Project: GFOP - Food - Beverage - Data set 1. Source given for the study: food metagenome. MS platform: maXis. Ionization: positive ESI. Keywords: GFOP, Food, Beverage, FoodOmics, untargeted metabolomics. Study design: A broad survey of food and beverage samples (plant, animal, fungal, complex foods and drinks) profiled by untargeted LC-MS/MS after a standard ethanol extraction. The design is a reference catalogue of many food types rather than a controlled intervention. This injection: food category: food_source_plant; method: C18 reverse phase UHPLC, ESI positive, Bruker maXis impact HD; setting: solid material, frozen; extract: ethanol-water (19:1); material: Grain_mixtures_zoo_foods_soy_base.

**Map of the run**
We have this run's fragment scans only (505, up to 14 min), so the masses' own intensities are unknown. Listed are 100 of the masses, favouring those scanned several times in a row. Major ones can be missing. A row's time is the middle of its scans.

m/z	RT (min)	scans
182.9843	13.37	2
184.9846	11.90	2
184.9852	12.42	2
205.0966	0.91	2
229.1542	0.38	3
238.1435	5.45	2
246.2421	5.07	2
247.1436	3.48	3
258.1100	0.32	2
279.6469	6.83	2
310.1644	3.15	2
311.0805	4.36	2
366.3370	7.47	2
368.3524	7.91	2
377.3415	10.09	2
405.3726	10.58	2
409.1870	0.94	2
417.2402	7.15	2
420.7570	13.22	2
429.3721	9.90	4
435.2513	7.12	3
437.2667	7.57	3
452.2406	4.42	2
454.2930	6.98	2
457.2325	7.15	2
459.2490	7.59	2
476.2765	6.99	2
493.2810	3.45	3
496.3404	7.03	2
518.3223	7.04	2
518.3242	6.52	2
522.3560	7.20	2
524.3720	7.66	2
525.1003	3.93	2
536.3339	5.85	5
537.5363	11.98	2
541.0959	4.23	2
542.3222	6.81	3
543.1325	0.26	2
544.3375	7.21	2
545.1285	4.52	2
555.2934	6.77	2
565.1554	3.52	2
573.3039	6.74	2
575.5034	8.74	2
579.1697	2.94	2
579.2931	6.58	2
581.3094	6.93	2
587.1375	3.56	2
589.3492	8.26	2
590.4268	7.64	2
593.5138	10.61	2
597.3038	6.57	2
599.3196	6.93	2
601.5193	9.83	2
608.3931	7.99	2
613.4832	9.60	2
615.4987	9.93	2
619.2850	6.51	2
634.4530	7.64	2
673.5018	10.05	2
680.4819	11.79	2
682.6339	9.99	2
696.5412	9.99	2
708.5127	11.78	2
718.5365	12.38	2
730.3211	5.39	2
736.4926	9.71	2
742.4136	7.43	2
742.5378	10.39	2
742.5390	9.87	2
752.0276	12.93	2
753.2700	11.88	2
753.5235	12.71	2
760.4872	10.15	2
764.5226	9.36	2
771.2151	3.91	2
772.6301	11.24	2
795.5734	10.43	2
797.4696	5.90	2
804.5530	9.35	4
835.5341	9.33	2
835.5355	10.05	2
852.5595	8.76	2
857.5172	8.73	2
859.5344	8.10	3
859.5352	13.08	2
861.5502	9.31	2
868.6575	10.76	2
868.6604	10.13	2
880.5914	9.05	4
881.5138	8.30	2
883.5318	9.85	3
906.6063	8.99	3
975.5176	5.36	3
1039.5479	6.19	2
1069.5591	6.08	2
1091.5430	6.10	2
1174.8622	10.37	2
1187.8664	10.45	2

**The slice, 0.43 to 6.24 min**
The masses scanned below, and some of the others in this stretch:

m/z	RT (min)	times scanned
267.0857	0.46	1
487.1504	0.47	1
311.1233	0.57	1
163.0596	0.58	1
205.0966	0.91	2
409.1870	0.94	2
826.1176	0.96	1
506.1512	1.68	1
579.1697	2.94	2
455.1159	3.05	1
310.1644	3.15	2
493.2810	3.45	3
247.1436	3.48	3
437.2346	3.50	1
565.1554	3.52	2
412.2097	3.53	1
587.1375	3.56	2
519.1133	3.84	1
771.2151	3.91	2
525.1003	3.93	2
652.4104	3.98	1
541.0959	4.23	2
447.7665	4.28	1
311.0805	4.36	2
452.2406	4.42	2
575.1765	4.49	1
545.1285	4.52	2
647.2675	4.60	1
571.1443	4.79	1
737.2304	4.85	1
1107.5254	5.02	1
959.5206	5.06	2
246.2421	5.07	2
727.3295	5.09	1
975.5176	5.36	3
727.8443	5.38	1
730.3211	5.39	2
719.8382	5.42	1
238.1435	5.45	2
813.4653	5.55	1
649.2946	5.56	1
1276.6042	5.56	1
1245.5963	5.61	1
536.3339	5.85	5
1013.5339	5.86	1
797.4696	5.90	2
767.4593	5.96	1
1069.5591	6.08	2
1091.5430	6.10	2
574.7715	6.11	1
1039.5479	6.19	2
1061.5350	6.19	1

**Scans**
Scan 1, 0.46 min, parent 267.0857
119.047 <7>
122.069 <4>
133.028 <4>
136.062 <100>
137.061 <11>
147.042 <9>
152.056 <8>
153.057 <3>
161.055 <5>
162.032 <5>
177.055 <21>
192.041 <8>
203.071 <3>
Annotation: Best ion formula, uncertain: C13H15O6+. A better scan would help confirm this. Some main peaks are unassigned, so the spectrum may be mixed.

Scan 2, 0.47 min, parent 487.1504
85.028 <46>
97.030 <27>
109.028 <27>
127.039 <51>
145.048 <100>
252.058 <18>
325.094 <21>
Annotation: Small ions: 127.039 C6H7O3+, 85.028 C4H5O2+.

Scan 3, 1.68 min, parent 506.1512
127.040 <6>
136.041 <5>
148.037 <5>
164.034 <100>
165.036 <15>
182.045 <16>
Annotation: Losses from the precursor: C12H20O10 to 182.045. [M+H]+ of C20H27NO14; probably DIBOA + O-Hex-Hex, O=C1C(OC2OC(CO)C(OC3OC(CO)C(O)C(O)C3O)C(O)C2O)Oc2ccccc2N1O or a near isomer. Estimated probability 0.90. Class: Benzoxazines.
Structure candidates for C20H27NO14 [M+H]+, most likely first: DIBOA + O-Hex-Hex, O=C1C(OC2OC(CO)C(OC3OC(CO)C(O)C(O)C3O)C(O)C2O)Oc2ccccc2N1O 18%; O=C1C(OC2OC(COC3OC(CO)C(O)C(O)C3O)C(O)C(O)C2O)Oc2ccccc2N1O (in silico) 4%; not listed 78%

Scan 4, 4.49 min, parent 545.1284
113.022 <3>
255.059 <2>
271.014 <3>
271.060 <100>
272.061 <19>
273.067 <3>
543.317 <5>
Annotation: Best ion formula, uncertain: C26H25O13+. Estimated probability 0.59.

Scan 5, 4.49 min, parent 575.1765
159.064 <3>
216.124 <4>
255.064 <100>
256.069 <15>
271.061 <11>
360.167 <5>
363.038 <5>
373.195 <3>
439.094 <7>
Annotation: Best ion formula, uncertain: C28H31O13+. Estimated probability 0.79.

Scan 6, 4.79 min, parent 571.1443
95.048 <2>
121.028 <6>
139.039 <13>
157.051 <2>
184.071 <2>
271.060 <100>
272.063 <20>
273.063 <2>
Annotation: Best ion formula, uncertain: C28H27O13+. Estimated probability 0.66.

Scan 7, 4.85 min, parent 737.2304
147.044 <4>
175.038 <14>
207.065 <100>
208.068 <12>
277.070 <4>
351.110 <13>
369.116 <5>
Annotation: C34H41O18+; most likely C34H42O19 as [M+H-H2O]+. No structure assigned. Estimated probability 0.95. Class: Cinnamic acids and derivatives.
Structure candidates for C34H42O19 [M+H-H2O]+, most likely first: 1,2-Disinapoylgentiobiose, COc1cc(C=CC(=O)OC2OC(COC3OC(CO)C(O)C(O)C3O)C(O)C(O)C2OC(=O)C=Cc2cc(OC)c(O)c(OC)c2)cc(OC)c1O 6%; 3',6-Disinapoylsucrose, COc1cc(C=CC(=O)OCC2OC(OC3(CO)OC(CO)C(O)C3OC(=O)C=Cc3cc(OC)c(O)c(OC)c3)C(O)C(O)C2O)cc(OC)c1O 6%; COc1cc(C=CC(=O)OCC2OC(CO)(OC3OC(CO)C(O)C(OC(=O)C=Cc4cc(OC)c(O)c(OC)c4)C3O)C(O)C2O)cc(OC)c1O 3%; not listed 85%

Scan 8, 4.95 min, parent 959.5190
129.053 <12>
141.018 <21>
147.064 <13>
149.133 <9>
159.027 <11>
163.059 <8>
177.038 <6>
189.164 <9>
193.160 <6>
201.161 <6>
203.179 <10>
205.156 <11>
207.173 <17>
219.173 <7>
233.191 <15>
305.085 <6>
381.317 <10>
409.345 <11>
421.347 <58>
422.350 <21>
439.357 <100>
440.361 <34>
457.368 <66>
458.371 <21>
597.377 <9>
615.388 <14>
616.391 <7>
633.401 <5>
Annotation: Tentatively CC1OC(OC2C(OC3C(OC4CCC5(C)C(CCC6(C)C5CC=C5C7CC(C)(CO)CC(O)C7(C)CCC56C)C4(C)CO)OC(C(=O)O)C(O)C3O)OC(CO)C(O)C2O)C(O)C(O)C1O or a related isomer (C48H78O19, [M+H]+). Estimated probability 0.53.
Structure candidates for C48H78O19 [M+H]+, most likely first: CC1OC(OC2C(OC3C(OC4CCC5(C)C(CCC6(C)C5CC=C5C7CC(C)(CO)CC(O)C7(C)CCC56C)C4(C)CO)OC(C(=O)O)C(O)C3O)OC(CO)C(O)C2O)C(O)C(O)C1O 26%; soyasaponin A3, CC1OC(OC2C(OC3C(OC4CCC5(C)C(CCC6(C)C5CC=C5C7CC(C)(C)C(O)C(O)C7(C)CCC56C)C4(C)CO)OC(C(=O)O)C(O)C3O)OC(CO)C(O)C2O)C(O)C(O)C1O 11%; CC1OC(OC2C(OC3C(OC4CCC5(C)C(CCC6(C)C5CC=C5C7CC(C)(CO)C(C)C(O)C7(C)CCC56C)C4CO)OC(C(=O)O)C(O)C3O)OC(CO)C(O)C2O)C(O)C(O)C1O 5%; not listed 58%

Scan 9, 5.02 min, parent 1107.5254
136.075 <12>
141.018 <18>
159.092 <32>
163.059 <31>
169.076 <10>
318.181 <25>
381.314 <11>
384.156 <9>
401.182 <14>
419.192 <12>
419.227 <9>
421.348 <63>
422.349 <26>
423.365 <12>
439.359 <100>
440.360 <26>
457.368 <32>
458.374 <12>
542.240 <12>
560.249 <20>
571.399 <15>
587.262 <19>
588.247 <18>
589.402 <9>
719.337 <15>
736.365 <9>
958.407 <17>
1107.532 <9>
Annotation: Best ion formula, uncertain: C50H84NaO25+. A better scan would help confirm this.

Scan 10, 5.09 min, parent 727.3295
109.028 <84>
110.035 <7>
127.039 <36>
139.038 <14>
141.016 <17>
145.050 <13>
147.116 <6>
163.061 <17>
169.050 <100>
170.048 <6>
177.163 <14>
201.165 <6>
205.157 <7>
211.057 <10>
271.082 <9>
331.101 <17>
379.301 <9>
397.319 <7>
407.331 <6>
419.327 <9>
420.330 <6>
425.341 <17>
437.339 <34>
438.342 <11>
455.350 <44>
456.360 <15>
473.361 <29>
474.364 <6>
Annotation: Small ions: 147.116 C11H15+, 127.039 C6H7O3+.

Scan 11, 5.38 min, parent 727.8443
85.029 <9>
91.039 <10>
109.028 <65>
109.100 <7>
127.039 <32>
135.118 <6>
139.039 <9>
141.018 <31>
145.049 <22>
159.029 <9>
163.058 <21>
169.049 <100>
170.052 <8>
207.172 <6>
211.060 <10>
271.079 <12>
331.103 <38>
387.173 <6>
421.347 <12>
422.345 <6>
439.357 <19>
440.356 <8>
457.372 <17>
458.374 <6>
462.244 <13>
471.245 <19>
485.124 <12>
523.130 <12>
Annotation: Small ions: 135.118 C10H15+, 91.039 C3H7O3+, 85.029 C4H5O2+.

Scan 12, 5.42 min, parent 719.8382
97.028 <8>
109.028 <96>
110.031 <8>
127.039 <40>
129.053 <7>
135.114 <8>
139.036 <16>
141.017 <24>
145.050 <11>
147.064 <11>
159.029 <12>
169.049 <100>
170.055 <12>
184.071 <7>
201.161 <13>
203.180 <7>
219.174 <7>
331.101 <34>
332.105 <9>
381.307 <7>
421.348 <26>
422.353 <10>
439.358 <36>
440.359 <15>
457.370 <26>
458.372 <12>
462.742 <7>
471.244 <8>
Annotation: Small ions: 127.039 C6H7O3+.

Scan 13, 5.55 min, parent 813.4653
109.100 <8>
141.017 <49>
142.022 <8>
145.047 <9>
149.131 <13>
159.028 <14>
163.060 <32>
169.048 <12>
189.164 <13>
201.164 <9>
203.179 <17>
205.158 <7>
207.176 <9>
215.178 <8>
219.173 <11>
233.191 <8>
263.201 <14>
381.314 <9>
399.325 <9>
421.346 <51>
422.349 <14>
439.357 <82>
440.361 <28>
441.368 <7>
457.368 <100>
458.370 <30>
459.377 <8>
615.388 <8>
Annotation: Peaks explained: 457.368 C30H49O3+, 439.357 C30H47O2+, 421.346 C30H45O+, 141.017 C6H5O4+. Tentatively Kudzusaponin SA1, CC1(C)CC2C3=CCC4C5(C)CCC(OC6OC(C(=O)O)C(O)C(O)C6OC6OC(CO)C(O)C(O)C6O)C(C)(CO)C5CCC4(C)C3(C)CCC2(C)C(O)C1O or a related isomer (C42H68O15, [M+H]+). Estimated probability 0.52.
Structure candidates for C42H68O15 [M+H]+, most likely first: Kudzusaponin SA1, CC1(C)CC2C3=CCC4C5(C)CCC(OC6OC(C(=O)O)C(O)C(O)C6OC6OC(CO)C(O)C(O)C6O)C(C)(CO)C5CCC4(C)C3(C)CCC2(C)C(O)C1O 35%; CC1(CO)CCC2(CO)C(O)CC3(C)C(=CCC4C5(C)CCC(OC6OC(C(=O)O)C(O)C(OC7OC(CO)C(O)C(O)C7O)C6O)C(C)(C)C5CCC43C)C2C1 4%; CC1(CO)CC(O)C2(C)CCC3(C)C(=CCC4C5(C)CCC(OC6OC(C(=O)O)C(O)C(O)C6OC6OC(CO)C(O)C(O)C6O)C(C)(CO)C5CCC43C)C2C1 4%; not listed 57%

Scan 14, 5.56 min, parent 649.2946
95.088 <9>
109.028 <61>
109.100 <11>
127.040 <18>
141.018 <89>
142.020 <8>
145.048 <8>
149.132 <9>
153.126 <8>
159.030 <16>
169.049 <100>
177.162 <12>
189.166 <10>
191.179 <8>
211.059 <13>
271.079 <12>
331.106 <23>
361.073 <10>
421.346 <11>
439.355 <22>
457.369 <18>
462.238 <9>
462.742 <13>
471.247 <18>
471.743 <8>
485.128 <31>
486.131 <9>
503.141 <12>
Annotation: Small ions: 149.132 C11H17+, 127.040 C6H7O3+.

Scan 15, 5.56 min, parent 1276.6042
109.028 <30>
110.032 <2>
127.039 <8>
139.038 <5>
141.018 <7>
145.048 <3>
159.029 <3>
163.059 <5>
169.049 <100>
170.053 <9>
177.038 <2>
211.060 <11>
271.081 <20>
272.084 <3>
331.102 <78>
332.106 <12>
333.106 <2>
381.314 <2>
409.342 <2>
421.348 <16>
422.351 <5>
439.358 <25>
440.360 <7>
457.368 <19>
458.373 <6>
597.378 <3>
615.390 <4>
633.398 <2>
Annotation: [M+H]+ of C61H94O28; probably Soyasaponin Af, CC(=O)OCC1OC(OC2C(O)COC(OC3C(O)C(C)(C)CC4C5=CCC6C7(C)CCC(OC8OC(C(=O)O)C(O)C(O)C8OC8OC(CO)C(O)C(O)C8O)C(C)(CO)C7CCC6(C)C5(C)CCC43C)C2O)C(OC(C)=O)C(OC(C)=O)C1OC(C)=O or a near isomer. Estimated probability 0.71. Class: Organooxygen compounds. What was isolated is the M+1 isotope of that ion.

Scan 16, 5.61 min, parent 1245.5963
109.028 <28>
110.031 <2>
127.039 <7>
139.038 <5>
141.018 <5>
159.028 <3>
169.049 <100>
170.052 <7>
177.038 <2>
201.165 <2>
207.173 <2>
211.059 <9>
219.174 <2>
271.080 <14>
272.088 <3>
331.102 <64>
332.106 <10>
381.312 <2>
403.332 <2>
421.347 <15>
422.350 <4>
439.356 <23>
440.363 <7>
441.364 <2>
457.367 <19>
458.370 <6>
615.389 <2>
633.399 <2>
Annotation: Fragment formulas: 331.102 C14H19O9+, 169.049 C8H9O4+. Tentatively Soyasaponin Ah, CC(=O)OCC1OC(OC2C(O)COC(OC3C(O)C(C)(C)CC4C5=CCC6C7(C)CCC(OC8OC(C(=O)O)C(O)C(O)C8OC8OCC(O)C(O)C8O)C(C)(CO)C7CCC6(C)C5(C)CCC43C)C2O)C(OC(C)=O)C(OC(C)=O)C1OC(C)=O or a related isomer (C60H92O27, [M+H]+). Estimated probability 0.69. Class: Prenol lipids.

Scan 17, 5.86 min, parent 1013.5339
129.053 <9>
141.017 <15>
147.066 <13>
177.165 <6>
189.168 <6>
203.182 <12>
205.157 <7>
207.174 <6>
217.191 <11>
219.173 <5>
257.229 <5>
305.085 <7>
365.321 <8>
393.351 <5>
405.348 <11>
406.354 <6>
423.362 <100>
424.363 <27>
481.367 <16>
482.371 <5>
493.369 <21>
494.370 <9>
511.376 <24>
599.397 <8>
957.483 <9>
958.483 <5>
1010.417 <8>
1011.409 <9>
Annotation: Fragment formulas: 511.376 C33H51O4+, 481.367 C32H49O3+, 423.362 C30H47O+, 147.066 C6H11O4+, 141.017 C6H5O4+, 129.053 C6H9O3+. C51H81O20+; most likely C51H80O20 as [M+H]+. No structure assigned. Estimated probability 0.78.
Structure candidates for C51H80O20 [M+H]+, most likely first: CC1OC(OC2C(OC3C(OC4CCC5(C)C(CCC6(C)C5CC=C5C7CC(C)(C)CC(OC=CC(=O)O)C7(C)CCC56C)C4(C)CO)OC(C(=O)O)C(O)C3O)OC(CO)C(O)C2O)C(O)C(O)C1O 45%; not listed 55%

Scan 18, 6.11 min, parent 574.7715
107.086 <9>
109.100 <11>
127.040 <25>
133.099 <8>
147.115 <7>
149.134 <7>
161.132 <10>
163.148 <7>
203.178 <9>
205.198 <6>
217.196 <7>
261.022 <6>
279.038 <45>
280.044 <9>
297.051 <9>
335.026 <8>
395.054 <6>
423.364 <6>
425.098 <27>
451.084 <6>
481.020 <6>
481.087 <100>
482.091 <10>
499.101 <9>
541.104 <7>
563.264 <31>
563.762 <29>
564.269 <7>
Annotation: Small ions: 163.148 C12H19+, 161.132 C12H17+, 107.086 C8H11+.

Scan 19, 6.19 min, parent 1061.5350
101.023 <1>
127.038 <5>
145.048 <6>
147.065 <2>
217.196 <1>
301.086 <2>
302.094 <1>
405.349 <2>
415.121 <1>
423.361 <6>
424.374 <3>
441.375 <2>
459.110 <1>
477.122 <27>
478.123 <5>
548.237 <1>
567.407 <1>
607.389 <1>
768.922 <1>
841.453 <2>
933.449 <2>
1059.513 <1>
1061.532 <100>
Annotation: Tentatively 3-Rha(1-2)Ara(1-2)GluA-22-DDMP Soyasaponenol B (NMR), CC1=C(O)C(=O)CC(OC2CC(C)(C)CC3C4=CCC5C6(C)CCC(OC7OC(C(=O)O)C(O)C(O)C7OC7OCC(O)C(O)C7OC7OC(C)C(O)C(O)C7O)C(C)(CO)C6CCC5(C)C4(C)CCC23C)O1 or a related isomer (C53H82O20, [M+Na]+). Estimated probability 0.57. Class: Organooxygen compounds.
Structure candidates for C53H82O20 [M+Na]+, most likely first: 3-Rha(1-2)Ara(1-2)GluA-22-DDMP Soyasaponenol B (NMR), CC1=C(O)C(=O)CC(OC2CC(C)(C)CC3C4=CCC5C6(C)CCC(OC7OC(C(=O)O)C(O)C(O)C7OC7OCC(O)C(O)C7OC7OC(C)C(O)C(O)C7O)C(C)(CO)C6CCC5(C)C4(C)CCC23C)O1 41%; not listed 59%

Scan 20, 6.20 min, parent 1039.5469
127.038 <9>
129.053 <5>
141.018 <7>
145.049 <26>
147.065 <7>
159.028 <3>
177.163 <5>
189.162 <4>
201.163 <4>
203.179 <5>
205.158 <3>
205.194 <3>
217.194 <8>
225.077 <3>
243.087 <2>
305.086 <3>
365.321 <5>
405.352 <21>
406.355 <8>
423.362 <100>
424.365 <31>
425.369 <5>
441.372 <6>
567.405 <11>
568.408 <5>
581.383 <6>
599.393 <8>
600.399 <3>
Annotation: Comes out with scan 19, and the two masses fit one molecule, C53H82O20, as [M+Na]+ there and [M+H]+ here. Fragment formulas: 423.362 C30H47O+, 145.049 C6H9O4+. [M+H]+ of C53H82O20; probably 3-Rha(1-2)Ara(1-2)GluA-22-DDMP Soyasaponenol B (NMR), CC1=C(O)C(=O)CC(OC2CC(C)(C)CC3C4=CCC5C6(C)CCC(OC7OC(C(=O)O)C(O)C(O)C7OC7OCC(O)C(O)C7OC7OC(C)C(O)C(O)C7O)C(C)(CO)C6CCC5(C)C4(C)CCC23C)O1 or a near isomer. Estimated probability 0.80. Class: Organooxygen compounds.

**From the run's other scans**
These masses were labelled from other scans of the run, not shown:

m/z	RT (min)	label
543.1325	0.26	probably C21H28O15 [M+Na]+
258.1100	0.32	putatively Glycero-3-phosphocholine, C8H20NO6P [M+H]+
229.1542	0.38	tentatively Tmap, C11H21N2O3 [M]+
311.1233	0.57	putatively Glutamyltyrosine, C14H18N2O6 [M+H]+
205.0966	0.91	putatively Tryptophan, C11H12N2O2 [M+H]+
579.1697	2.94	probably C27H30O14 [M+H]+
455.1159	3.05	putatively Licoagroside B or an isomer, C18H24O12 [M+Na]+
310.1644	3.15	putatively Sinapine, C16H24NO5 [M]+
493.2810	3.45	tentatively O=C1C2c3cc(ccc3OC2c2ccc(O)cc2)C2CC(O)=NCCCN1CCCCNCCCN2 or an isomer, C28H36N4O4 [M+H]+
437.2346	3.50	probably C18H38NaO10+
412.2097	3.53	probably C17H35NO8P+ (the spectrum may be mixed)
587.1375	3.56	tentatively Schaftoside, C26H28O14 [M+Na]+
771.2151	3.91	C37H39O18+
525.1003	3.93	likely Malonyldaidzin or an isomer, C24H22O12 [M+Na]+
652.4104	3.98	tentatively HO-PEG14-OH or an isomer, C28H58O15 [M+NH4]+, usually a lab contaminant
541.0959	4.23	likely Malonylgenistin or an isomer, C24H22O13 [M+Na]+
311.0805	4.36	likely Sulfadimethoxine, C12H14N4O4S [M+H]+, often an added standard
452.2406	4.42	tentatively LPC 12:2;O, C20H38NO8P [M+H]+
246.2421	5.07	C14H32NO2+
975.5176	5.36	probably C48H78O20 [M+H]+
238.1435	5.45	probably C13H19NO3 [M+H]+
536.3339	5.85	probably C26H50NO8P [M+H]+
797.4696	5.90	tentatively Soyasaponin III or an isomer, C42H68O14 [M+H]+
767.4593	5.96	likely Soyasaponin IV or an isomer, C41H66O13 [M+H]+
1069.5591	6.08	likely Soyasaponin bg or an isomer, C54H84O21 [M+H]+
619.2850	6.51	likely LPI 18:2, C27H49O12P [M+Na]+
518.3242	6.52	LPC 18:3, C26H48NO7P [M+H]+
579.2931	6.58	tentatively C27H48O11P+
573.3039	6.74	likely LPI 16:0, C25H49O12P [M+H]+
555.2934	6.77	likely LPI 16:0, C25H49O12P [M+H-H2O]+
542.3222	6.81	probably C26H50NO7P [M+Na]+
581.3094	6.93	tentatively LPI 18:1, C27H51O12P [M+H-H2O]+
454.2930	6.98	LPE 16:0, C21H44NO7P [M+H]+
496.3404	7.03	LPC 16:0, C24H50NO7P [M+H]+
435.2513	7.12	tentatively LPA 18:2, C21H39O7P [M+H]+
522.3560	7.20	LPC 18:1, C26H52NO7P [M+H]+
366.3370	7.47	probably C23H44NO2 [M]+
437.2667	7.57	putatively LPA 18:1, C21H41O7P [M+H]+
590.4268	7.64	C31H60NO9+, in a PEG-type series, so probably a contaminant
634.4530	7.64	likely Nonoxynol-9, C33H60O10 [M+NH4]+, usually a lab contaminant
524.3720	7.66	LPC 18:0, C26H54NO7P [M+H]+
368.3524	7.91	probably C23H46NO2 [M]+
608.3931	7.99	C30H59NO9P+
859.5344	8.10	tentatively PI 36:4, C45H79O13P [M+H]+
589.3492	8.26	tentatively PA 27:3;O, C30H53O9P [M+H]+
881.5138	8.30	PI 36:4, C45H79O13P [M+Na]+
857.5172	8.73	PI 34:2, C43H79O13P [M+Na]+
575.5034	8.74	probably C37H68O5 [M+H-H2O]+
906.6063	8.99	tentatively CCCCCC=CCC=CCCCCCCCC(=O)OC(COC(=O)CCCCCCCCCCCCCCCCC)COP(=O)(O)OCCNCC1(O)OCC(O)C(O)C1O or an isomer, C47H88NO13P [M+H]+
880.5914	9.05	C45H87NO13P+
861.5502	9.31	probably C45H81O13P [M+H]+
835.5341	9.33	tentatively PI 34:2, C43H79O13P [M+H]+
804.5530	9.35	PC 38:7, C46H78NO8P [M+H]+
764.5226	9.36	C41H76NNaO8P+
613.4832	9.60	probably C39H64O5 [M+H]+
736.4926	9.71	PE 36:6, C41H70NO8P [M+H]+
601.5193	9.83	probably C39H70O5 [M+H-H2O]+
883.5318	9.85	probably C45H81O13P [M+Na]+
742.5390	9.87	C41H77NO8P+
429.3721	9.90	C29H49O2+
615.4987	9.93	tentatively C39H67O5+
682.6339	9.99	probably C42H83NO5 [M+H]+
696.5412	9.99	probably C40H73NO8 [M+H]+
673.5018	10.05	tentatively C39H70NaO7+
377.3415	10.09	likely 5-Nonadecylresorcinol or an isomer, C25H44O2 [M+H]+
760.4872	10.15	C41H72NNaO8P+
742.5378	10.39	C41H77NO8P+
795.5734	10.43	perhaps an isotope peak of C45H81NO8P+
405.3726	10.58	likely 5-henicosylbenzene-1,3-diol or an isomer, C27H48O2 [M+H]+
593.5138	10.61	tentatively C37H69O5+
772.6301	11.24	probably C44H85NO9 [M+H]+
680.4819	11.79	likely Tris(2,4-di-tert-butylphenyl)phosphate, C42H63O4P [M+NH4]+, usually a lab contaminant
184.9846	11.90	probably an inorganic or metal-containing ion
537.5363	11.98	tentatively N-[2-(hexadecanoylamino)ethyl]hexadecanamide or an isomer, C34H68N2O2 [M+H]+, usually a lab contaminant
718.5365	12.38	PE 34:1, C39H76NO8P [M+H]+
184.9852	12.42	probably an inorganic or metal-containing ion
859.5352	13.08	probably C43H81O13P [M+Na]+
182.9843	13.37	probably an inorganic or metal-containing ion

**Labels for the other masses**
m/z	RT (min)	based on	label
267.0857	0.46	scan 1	tentatively C13H15O6+ (the spectrum may be mixed)
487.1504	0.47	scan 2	unassigned
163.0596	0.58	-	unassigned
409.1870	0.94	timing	probably [2M+H]+ of the molecule that gives 205.0966 (putatively Tryptophan)
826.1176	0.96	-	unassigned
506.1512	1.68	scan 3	likely DIBOA + O-Hex-Hex or an isomer, C20H27NO14 [M+H]+
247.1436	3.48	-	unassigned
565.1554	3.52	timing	probably [M+H]+ of the molecule that gives 587.1375 (tentatively Schaftoside)
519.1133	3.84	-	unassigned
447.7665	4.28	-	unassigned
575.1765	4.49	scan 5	tentatively C28H31O13+
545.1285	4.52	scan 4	tentatively C26H25O13+
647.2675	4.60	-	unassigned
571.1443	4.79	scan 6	tentatively C28H27O13+
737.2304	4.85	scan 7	probably C34H42O19 [M+H-H2O]+
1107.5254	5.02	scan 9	tentatively C50H84NaO25+
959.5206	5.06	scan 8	tentatively CC1OC(OC2C(OC3C(OC4CCC5(C)C(CCC6(C)C5CC=C5C7CC(C)(CO)CC(O)C7(C)CCC56C)C4(C)CO)OC(C(=O)O)C(O)C3O)OC(CO)C(O)C2O)C(O)C(O)C1O or an isomer, C48H78O19 [M+H]+
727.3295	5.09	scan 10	unassigned
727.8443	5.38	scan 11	unassigned
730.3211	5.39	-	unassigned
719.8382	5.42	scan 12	unassigned
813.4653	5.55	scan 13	tentatively Kudzusaponin SA1 or an isomer, C42H68O15 [M+H]+
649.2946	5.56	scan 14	unassigned
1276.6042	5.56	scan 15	perhaps an isotope peak of C61H95O28+
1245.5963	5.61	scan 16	tentatively Soyasaponin Ah or an isomer, C60H92O27 [M+H]+
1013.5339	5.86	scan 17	probably C51H80O20 [M+H]+
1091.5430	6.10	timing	probably [M+Na]+ of the molecule that gives 1069.5591 (likely Soyasaponin bg or an isomer)
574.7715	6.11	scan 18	unassigned
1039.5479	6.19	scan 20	likely 3-Rha(1-2)Ara(1-2)GluA-22-DDMP Soyasaponenol B (NMR) or an isomer, C53H82O20 [M+H]+
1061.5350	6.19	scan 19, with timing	probably [M+Na]+ of the molecule that gives 1039.5479 (C53H82O20)
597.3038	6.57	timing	probably [M+H]+ of the molecule that gives 619.2850 (likely LPI 18:2)
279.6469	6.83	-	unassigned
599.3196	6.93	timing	probably [M+H]+ of the molecule that gives 581.3094 (tentatively LPI 18:1)
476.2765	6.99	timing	probably [M+Na]+ of the molecule that gives 454.2930 (LPE 16:0)
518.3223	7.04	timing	probably [M+Na]+ of the molecule that gives 496.3404 (LPC 16:0)
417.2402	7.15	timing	probably [M+H-H2O]+ of the molecule that gives 435.2513 (tentatively LPA 18:2)
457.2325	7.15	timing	probably [M+Na]+ of the molecule that gives 435.2513 (tentatively LPA 18:2)
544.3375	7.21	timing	probably [M+Na]+ of the molecule that gives 522.3560 (LPC 18:1)
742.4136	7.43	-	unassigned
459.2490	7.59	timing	probably [M+Na]+ of the molecule that gives 437.2667 (putatively LPA 18:1)
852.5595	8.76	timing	probably [M+NH4]+ of the molecule that gives 857.5172 (PI 34:2)
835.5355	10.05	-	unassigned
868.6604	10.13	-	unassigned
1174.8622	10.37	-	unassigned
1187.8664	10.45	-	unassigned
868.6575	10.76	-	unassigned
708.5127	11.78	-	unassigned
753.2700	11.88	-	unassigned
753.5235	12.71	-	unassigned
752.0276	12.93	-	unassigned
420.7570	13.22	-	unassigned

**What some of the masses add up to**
- At 0.91 min, 2 masses probably come from one molecule, putatively Tryptophan (C11H12N2O2): 205.0966 [M+H]+ and 409.1870 [2M+H]+.
- At 3.56 min, 2 masses probably come from one molecule, tentatively Schaftoside (C26H28O14): 587.1375 [M+Na]+ and 565.1554 [M+H]+.
- At 6.08 min, 2 masses probably come from one molecule, likely Soyasaponin bg or an isomer (C54H84O21): 1069.5591 [M+H]+ and 1091.5430 [M+Na]+.
- At 6.19 min, 2 masses probably come from one molecule, likely 3-Rha(1-2)Ara(1-2)GluA-22-DDMP Soyasaponenol B (NMR) or an isomer (C53H82O20): 1039.5479 [M+H]+ and 1061.5350 [M+Na]+.
- At 6.51 min, 2 masses probably come from one molecule, likely LPI 18:2 (C27H49O12P): 619.2850 [M+Na]+ and 597.3038 [M+H]+.
- At 6.93 min, 2 masses probably come from one molecule, tentatively LPI 18:1 (C27H51O12P): 581.3094 [M+H-H2O]+ and 599.3196 [M+H]+.
- At 6.98 min, 2 masses probably come from one molecule, LPE 16:0 (C21H44NO7P): 454.2930 [M+H]+ and 476.2765 [M+Na]+.
- At 7.03 min, 2 masses probably come from one molecule, LPC 16:0 (C24H50NO7P): 496.3404 [M+H]+ and 518.3223 [M+Na]+.
- At 7.12 min, 3 masses probably come from one molecule, tentatively LPA 18:2 (C21H39O7P): 435.2513 [M+H]+, 457.2325 [M+Na]+ and 417.2402 [M+H-H2O]+.
- At 7.20 min, 2 masses probably come from one molecule, LPC 18:1 (C26H52NO7P): 522.3560 [M+H]+ and 544.3375 [M+Na]+.
- At 7.57 min, 2 masses probably come from one molecule, putatively LPA 18:1 (C21H41O7P): 437.2667 [M+H]+ and 459.2490 [M+Na]+.
- At 8.73 min, 2 masses probably come from one molecule, PI 34:2 (C43H79O13P): 857.5172 [M+Na]+ and 852.5595 [M+NH4]+.